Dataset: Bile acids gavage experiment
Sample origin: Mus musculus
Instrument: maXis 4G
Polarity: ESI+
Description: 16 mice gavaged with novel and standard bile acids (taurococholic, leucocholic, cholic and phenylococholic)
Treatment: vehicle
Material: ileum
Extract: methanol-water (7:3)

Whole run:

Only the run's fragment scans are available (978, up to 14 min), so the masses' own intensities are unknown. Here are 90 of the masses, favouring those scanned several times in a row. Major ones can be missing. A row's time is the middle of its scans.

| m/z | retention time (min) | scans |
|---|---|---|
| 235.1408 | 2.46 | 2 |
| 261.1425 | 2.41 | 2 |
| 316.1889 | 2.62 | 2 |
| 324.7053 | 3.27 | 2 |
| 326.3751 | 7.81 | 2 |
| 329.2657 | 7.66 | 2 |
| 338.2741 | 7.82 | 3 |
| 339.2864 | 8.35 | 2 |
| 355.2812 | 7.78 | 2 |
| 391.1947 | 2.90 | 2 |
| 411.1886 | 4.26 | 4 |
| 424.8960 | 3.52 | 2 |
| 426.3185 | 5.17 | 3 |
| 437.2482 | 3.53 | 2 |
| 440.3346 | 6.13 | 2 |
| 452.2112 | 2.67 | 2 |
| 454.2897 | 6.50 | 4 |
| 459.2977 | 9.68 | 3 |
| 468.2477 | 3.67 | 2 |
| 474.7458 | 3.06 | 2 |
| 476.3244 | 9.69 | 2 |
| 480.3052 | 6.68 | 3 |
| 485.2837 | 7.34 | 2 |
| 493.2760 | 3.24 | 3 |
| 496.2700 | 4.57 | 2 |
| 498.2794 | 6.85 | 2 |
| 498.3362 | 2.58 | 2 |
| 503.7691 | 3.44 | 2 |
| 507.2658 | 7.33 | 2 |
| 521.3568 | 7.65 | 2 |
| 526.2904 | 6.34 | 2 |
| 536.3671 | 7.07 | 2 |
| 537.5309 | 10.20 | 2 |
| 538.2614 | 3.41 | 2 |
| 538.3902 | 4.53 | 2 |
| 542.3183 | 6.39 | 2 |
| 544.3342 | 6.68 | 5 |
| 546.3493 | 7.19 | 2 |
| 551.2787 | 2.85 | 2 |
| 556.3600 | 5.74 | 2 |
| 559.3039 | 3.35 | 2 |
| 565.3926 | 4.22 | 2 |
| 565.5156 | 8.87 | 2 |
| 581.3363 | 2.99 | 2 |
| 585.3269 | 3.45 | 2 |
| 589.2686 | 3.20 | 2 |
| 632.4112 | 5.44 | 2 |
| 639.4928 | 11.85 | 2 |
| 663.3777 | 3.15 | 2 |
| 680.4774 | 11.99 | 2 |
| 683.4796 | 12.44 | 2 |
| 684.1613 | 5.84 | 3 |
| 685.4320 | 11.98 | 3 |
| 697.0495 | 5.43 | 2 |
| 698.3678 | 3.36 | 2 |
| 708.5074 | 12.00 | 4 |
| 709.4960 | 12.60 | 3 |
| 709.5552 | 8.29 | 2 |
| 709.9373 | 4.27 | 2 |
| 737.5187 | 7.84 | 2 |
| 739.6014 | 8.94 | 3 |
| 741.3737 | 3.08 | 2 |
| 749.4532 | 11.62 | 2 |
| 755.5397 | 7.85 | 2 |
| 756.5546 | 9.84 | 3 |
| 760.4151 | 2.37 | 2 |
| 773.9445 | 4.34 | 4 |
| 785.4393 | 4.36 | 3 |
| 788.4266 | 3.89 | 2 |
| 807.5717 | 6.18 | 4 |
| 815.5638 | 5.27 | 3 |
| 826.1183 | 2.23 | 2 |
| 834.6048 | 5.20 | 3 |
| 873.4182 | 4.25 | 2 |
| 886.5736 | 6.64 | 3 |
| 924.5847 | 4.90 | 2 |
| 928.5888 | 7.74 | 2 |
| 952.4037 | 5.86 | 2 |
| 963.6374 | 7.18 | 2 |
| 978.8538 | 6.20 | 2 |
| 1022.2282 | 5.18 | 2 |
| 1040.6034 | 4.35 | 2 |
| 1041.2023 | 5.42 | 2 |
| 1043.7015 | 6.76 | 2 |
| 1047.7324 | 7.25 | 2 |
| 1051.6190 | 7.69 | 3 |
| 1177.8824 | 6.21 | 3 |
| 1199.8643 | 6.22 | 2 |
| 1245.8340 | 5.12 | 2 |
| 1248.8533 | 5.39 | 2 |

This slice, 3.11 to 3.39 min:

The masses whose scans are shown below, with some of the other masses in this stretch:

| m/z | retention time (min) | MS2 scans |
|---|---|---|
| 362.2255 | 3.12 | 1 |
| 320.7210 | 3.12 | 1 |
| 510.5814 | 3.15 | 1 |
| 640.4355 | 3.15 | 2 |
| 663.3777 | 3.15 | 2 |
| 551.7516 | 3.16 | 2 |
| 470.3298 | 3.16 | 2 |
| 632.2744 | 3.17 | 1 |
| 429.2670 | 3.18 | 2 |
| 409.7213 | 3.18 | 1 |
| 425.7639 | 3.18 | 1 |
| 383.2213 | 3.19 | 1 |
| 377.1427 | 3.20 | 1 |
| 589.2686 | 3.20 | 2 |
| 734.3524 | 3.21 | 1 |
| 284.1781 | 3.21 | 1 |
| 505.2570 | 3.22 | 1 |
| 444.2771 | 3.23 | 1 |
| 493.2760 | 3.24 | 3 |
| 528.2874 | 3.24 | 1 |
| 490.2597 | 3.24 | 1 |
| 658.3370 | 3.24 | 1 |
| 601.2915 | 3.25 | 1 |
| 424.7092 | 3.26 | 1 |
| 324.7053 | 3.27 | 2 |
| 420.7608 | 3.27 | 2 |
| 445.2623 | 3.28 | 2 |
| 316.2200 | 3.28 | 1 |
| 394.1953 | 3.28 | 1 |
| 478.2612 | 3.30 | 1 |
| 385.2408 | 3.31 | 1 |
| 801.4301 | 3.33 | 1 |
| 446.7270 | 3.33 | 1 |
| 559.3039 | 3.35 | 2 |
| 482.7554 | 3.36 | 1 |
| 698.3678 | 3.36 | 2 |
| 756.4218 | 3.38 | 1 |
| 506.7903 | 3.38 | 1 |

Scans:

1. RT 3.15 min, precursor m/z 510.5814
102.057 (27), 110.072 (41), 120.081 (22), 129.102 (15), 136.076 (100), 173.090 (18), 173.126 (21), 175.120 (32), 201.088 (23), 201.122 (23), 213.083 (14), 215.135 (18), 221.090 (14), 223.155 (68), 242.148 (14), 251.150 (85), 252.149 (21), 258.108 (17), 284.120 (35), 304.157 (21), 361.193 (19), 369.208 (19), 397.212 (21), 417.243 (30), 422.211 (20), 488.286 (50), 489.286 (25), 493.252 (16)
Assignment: Fragments with one fitting formula: 136.076 C8H10NO+, 120.081 C8H10N+. Possible markers: 136.076 (tyrosine immonium), 120.081 (phenylalanine immonium).

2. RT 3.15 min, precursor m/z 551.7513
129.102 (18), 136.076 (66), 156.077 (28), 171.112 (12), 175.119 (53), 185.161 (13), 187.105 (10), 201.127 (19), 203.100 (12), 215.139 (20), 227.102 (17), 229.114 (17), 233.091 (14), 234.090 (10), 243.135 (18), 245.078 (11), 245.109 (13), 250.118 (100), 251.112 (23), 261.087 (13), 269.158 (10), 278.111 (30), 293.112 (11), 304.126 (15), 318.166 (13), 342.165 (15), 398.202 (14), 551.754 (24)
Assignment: Fragments with one fitting formula: 136.076 C8H10NO+. Possible markers: 136.076 (tyrosine immonium).

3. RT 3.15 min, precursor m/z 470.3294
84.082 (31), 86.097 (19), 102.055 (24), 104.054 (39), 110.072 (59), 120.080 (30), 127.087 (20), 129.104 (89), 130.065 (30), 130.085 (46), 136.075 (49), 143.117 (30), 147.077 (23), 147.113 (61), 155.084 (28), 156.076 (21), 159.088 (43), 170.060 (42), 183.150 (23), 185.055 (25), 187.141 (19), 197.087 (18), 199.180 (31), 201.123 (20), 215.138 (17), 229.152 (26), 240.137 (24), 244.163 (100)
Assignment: Fragments with one fitting formula: 130.065 C9H8N+, 127.087 C6H11N2O+, 120.080 C8H10N+, 102.055 C4H8NO2+, 84.082 C5H10N+. Possible markers: 130.065 (indole methylene), 120.080 (phenylalanine immonium), 84.082 (lysine or pipecolate immonium).

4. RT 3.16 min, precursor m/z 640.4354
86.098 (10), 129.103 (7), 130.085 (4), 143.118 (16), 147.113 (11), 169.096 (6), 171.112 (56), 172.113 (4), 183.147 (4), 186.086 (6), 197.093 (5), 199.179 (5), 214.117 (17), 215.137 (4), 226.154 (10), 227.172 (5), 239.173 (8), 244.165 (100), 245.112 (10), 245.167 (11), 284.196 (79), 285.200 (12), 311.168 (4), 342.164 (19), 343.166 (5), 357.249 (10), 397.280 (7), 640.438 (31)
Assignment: Ion C31H58N7O7+, likely [M+H]+ of C31H57N7O7; structure open. (p = 0.87)

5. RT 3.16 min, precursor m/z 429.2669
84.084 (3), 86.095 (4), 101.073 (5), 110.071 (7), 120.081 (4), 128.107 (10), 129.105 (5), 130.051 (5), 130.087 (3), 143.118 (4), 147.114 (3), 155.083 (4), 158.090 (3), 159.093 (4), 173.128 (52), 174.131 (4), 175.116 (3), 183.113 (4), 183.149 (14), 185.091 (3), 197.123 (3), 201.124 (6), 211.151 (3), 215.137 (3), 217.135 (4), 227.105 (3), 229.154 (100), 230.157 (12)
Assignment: Peaks explained: 229.154 C11H21N2O3+, 201.124 C9H17N2O3+, 183.149 C10H19N2O+, 173.128 C8H17N2O2+, 128.107 C7H14NO+, 110.071 C5H8N3+. Ion C20H37N4O6+, likely [M+H]+ of C20H36N4O6; structure open. (p = 0.96).
Candidates for C20H36N4O6 [M+H]+, with the chance of each: CCC(C)C(NC(=O)C1CCCN1C(=O)C(NC(=O)C(N)C(C)O)C(C)C)C(=O)O (in silico) 0.07; CC(C)CC(NC(=O)C1CCCN1C(=O)C(NC(=O)C(N)C(C)O)C(C)C)C(=O)O (in silico) 0.06; something else 0.87

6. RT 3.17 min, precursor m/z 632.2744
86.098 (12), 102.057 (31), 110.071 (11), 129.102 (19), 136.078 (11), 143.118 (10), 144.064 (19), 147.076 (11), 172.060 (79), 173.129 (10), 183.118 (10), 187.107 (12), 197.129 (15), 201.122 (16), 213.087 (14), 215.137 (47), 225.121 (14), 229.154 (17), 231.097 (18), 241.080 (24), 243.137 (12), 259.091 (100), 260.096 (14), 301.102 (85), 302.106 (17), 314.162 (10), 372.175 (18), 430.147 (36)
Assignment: Tentative composition C26H42N5O13+. (p = 0.66).
Candidates for C26H41N5O13 [M+H]+, with the chance of each: CC(=O)NC(CCC(=O)O)C(=O)NC(CCC(=O)O)C(=O)NC(CCC(=O)O)C(=O)NC(CC(C)C)C(=O)NC(C)C(=O)O (in silico) 0.08; CCC(C)C(NC(=O)C(CCC(=O)O)NC(=O)C(CCC(=O)O)NC(=O)C(CCC(=O)O)NC(C)=O)C(=O)NC(C)C(=O)O (in silico) 0.03; something else 0.89

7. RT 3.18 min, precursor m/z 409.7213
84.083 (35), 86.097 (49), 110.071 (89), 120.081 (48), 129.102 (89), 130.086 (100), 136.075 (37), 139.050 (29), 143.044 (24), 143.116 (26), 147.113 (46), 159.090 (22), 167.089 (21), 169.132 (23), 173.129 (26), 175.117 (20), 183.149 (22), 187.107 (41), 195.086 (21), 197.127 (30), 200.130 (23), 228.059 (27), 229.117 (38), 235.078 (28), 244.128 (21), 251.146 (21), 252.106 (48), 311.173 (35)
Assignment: Fragments with one fitting formula: 147.113 C6H15N2O2+, 139.050 C6H7N2O2+, 120.081 C8H10N+, 110.071 C5H8N3+, 86.097 C5H12N+. Possible markers: 120.081 (phenylalanine immonium), 110.071 (histidine immonium), 86.097 (leucine or isoleucine immonium).

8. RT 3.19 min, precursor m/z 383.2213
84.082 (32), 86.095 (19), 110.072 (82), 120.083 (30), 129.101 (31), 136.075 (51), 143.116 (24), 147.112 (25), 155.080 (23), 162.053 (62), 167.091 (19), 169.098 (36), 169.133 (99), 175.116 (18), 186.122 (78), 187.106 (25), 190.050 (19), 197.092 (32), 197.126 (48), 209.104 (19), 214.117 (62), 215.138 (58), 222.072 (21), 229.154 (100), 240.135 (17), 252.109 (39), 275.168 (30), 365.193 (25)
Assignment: Fragments with one fitting formula: 147.112 C6H15N2O2+, 86.095 C5H12N+. Possible markers: 86.095 (leucine or isoleucine immonium).

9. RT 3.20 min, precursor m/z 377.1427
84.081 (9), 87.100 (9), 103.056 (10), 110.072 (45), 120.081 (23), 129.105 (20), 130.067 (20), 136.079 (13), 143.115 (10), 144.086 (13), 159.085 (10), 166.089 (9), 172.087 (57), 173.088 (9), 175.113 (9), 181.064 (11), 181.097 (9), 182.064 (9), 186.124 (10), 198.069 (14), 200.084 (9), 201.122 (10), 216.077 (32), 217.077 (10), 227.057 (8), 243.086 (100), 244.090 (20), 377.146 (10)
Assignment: [M+H]+ of C17H20N4O6; best candidate, uncertain: Riboflavin, Cc1cc2nc3c(=O)[nH]c(=O)nc-3n(CC(O)C(O)C(O)CO)c2cc1C. (p = 0.58). Class: Pteridines and derivatives.
Candidates for C17H20N4O6 [M+H]+, with the chance of each: Riboflavin, Cc1cc2nc3c(=O)[nH]c(=O)nc-3n(CC(O)C(O)C(O)CO)c2cc1C 0.58; Cc1ccc2c(nc3c(=O)[nH]c(=O)nc-3n2CC(O)C(O)C(O)CO)c1C 0.08; Cc1cc2nc3c(=O)n(O)c(=O)nc-3n(CC(O)C(O)CCO)c2cc1C (in silico) 0.05; something else 0.29

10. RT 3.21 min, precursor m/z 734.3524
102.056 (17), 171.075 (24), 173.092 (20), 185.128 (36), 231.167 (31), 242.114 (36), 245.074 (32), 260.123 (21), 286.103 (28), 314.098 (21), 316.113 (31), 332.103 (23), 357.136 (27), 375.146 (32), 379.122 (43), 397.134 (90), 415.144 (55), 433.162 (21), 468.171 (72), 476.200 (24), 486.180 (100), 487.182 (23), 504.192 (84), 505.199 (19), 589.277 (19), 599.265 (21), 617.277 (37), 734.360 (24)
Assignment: Peaks explained: 173.092 C7H13N2O3+, 102.056 C4H8NO2+. Formula C40H44FN9O4 ([M+H]+), rings plus double bonds: 23. No structure assigned.

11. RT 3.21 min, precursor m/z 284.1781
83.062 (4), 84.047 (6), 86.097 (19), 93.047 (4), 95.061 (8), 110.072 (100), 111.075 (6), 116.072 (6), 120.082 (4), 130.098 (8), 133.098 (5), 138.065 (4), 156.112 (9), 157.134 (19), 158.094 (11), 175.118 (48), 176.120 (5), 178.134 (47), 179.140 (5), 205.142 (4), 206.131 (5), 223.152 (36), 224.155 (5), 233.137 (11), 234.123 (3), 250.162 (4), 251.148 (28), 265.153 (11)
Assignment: Fragments with one fitting formula: 95.061 C5H7N2+, 86.097 C5H12N+. Possible markers: 86.097 (leucine or isoleucine immonium).

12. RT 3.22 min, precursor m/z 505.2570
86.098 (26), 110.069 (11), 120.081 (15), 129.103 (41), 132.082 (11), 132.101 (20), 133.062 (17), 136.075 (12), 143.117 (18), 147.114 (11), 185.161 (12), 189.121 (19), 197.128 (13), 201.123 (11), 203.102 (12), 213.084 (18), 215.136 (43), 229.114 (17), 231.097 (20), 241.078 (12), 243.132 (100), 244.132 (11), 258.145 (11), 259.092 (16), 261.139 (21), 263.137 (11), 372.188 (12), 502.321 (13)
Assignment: Fragments with one fitting formula: 129.103 C6H13N2O+, 120.081 C8H10N+. Possible markers: 120.081 (phenylalanine immonium).

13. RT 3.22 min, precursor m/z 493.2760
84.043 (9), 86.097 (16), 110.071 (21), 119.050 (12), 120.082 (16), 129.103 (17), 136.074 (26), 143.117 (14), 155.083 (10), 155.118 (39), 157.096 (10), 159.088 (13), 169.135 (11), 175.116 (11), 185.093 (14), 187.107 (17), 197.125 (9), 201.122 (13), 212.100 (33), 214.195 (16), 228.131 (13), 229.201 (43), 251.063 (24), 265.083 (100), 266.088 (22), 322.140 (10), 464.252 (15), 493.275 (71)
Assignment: Fragments with one fitting formula: 129.103 C6H13N2O+, 86.097 C5H12N+. Possible markers: 86.097 (leucine or isoleucine immonium).

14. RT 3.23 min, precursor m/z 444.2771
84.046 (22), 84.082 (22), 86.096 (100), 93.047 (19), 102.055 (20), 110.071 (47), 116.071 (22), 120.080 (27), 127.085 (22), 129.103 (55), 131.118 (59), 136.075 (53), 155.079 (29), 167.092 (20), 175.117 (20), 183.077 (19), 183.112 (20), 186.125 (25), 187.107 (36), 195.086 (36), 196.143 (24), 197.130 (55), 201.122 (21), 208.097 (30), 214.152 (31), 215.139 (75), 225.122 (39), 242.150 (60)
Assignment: Fragments with one fitting formula: 131.118 C6H15N2O+, 129.103 C6H13N2O+, 120.080 C8H10N+, 116.071 C5H10NO2+, 86.096 C5H12N+. Possible markers: 120.080 (phenylalanine immonium), 86.096 (leucine or isoleucine immonium).

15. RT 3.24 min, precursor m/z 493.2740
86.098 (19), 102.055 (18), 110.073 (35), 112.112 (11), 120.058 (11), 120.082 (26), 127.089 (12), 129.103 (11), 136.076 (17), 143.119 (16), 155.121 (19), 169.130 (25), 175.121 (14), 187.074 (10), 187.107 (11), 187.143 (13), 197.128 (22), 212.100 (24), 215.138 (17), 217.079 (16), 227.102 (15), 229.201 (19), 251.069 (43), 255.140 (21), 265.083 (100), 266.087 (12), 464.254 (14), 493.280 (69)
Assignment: Fragments with one fitting formula: 136.076 C8H10NO+, 129.103 C6H13N2O+, 112.112 C7H14N+, 102.055 C4H8NO2+. Possible markers: 136.076 (tyrosine immonium).

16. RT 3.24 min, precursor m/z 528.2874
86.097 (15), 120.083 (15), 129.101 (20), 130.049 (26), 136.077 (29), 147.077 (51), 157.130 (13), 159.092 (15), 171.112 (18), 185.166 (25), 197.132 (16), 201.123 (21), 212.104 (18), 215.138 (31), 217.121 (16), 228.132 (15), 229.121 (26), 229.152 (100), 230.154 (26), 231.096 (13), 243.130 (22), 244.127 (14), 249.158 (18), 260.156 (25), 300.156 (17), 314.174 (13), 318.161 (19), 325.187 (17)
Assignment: Fragments with one fitting formula: 159.092 C10H11N2+, 136.077 C8H10NO+, 86.097 C5H12N+. Possible markers: 159.092 (tryptophan immonium), 136.077 (tyrosine immonium).

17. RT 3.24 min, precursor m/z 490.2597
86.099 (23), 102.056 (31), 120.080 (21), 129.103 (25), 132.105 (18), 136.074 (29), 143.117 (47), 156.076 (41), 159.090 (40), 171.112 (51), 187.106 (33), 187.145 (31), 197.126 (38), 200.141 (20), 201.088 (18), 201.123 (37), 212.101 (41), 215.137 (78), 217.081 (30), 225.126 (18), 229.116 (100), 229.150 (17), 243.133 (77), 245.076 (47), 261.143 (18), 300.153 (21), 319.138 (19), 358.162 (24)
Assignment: Tentative composition C19H36N7O8+. The call may need more than this one scan. (p = 0.55)

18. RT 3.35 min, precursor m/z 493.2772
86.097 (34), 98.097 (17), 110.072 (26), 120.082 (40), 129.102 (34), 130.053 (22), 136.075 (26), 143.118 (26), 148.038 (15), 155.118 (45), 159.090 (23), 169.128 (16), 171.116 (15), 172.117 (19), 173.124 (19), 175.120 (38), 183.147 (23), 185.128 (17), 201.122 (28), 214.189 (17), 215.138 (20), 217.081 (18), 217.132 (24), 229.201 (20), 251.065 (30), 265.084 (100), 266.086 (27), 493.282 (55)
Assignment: [M+H]+ of C28H36N4O4; a weak lead is O=C1C2c3cc(ccc3OC2c2ccc(O)cc2)C2CC(O)=NCCCN1CCCCNCCCN2 or something close to it. A better scan would help confirm this. (p = 0.51).
Candidates for C28H36N4O4 [M+H]+, with the chance of each: O=C1C2c3cc(ccc3OC2c2ccc(O)cc2)C2CC(O)=NCCCN1CCCCNCCCN2 0.28; O=C1CC2NCCCNCCCCN(CCCN1)C(=O)C=Cc1ccc(O)c(c1)Oc1ccc2cc1 0.10; O=C1CC2NCCCNCCCCN(CCCN1)C(=O)C1c3c(cccc32)OC1c1ccc(O)cc1 0.09; O=C1CC2NCCCCNCCCN(CCCN1)C(=O)C1c3cc2ccc3OC1c1ccc(O)cc1 0.05; something else 0.48

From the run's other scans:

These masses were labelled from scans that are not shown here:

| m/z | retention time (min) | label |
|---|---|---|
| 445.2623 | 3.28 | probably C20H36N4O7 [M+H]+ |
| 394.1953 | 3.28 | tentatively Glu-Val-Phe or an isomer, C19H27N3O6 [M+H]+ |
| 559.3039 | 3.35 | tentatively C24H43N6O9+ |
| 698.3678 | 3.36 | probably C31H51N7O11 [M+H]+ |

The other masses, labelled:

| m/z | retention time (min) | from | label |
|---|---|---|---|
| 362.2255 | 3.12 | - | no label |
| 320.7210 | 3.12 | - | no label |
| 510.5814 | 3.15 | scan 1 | no label |
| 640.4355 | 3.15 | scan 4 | probably C31H57N7O7 [M+H]+ |
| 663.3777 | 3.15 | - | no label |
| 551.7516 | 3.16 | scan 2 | no label |
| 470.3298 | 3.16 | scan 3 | no label |
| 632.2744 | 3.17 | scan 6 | tentatively C26H42N5O13+ |
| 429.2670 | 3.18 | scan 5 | probably C20H36N4O6 [M+H]+ |
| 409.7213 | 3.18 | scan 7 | no label |
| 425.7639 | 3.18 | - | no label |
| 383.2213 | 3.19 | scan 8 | no label |
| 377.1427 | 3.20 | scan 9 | tentatively Riboflavin, C17H20N4O6 [M+H]+ |
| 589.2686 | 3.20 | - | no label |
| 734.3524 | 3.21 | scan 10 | probably C40H44FN9O4 [M+H]+ |
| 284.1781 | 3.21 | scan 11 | no label |
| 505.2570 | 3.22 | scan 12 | no label |
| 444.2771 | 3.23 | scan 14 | no label |
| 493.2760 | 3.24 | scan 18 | tentatively O=C1C2c3cc(ccc3OC2c2ccc(O)cc2)C2CC(O)=NCCCN1CCCCNCCCN2 or an isomer, C28H36N4O4 [M+H]+ |
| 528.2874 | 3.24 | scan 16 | no label |
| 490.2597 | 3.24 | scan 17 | tentatively C19H36N7O8+ |
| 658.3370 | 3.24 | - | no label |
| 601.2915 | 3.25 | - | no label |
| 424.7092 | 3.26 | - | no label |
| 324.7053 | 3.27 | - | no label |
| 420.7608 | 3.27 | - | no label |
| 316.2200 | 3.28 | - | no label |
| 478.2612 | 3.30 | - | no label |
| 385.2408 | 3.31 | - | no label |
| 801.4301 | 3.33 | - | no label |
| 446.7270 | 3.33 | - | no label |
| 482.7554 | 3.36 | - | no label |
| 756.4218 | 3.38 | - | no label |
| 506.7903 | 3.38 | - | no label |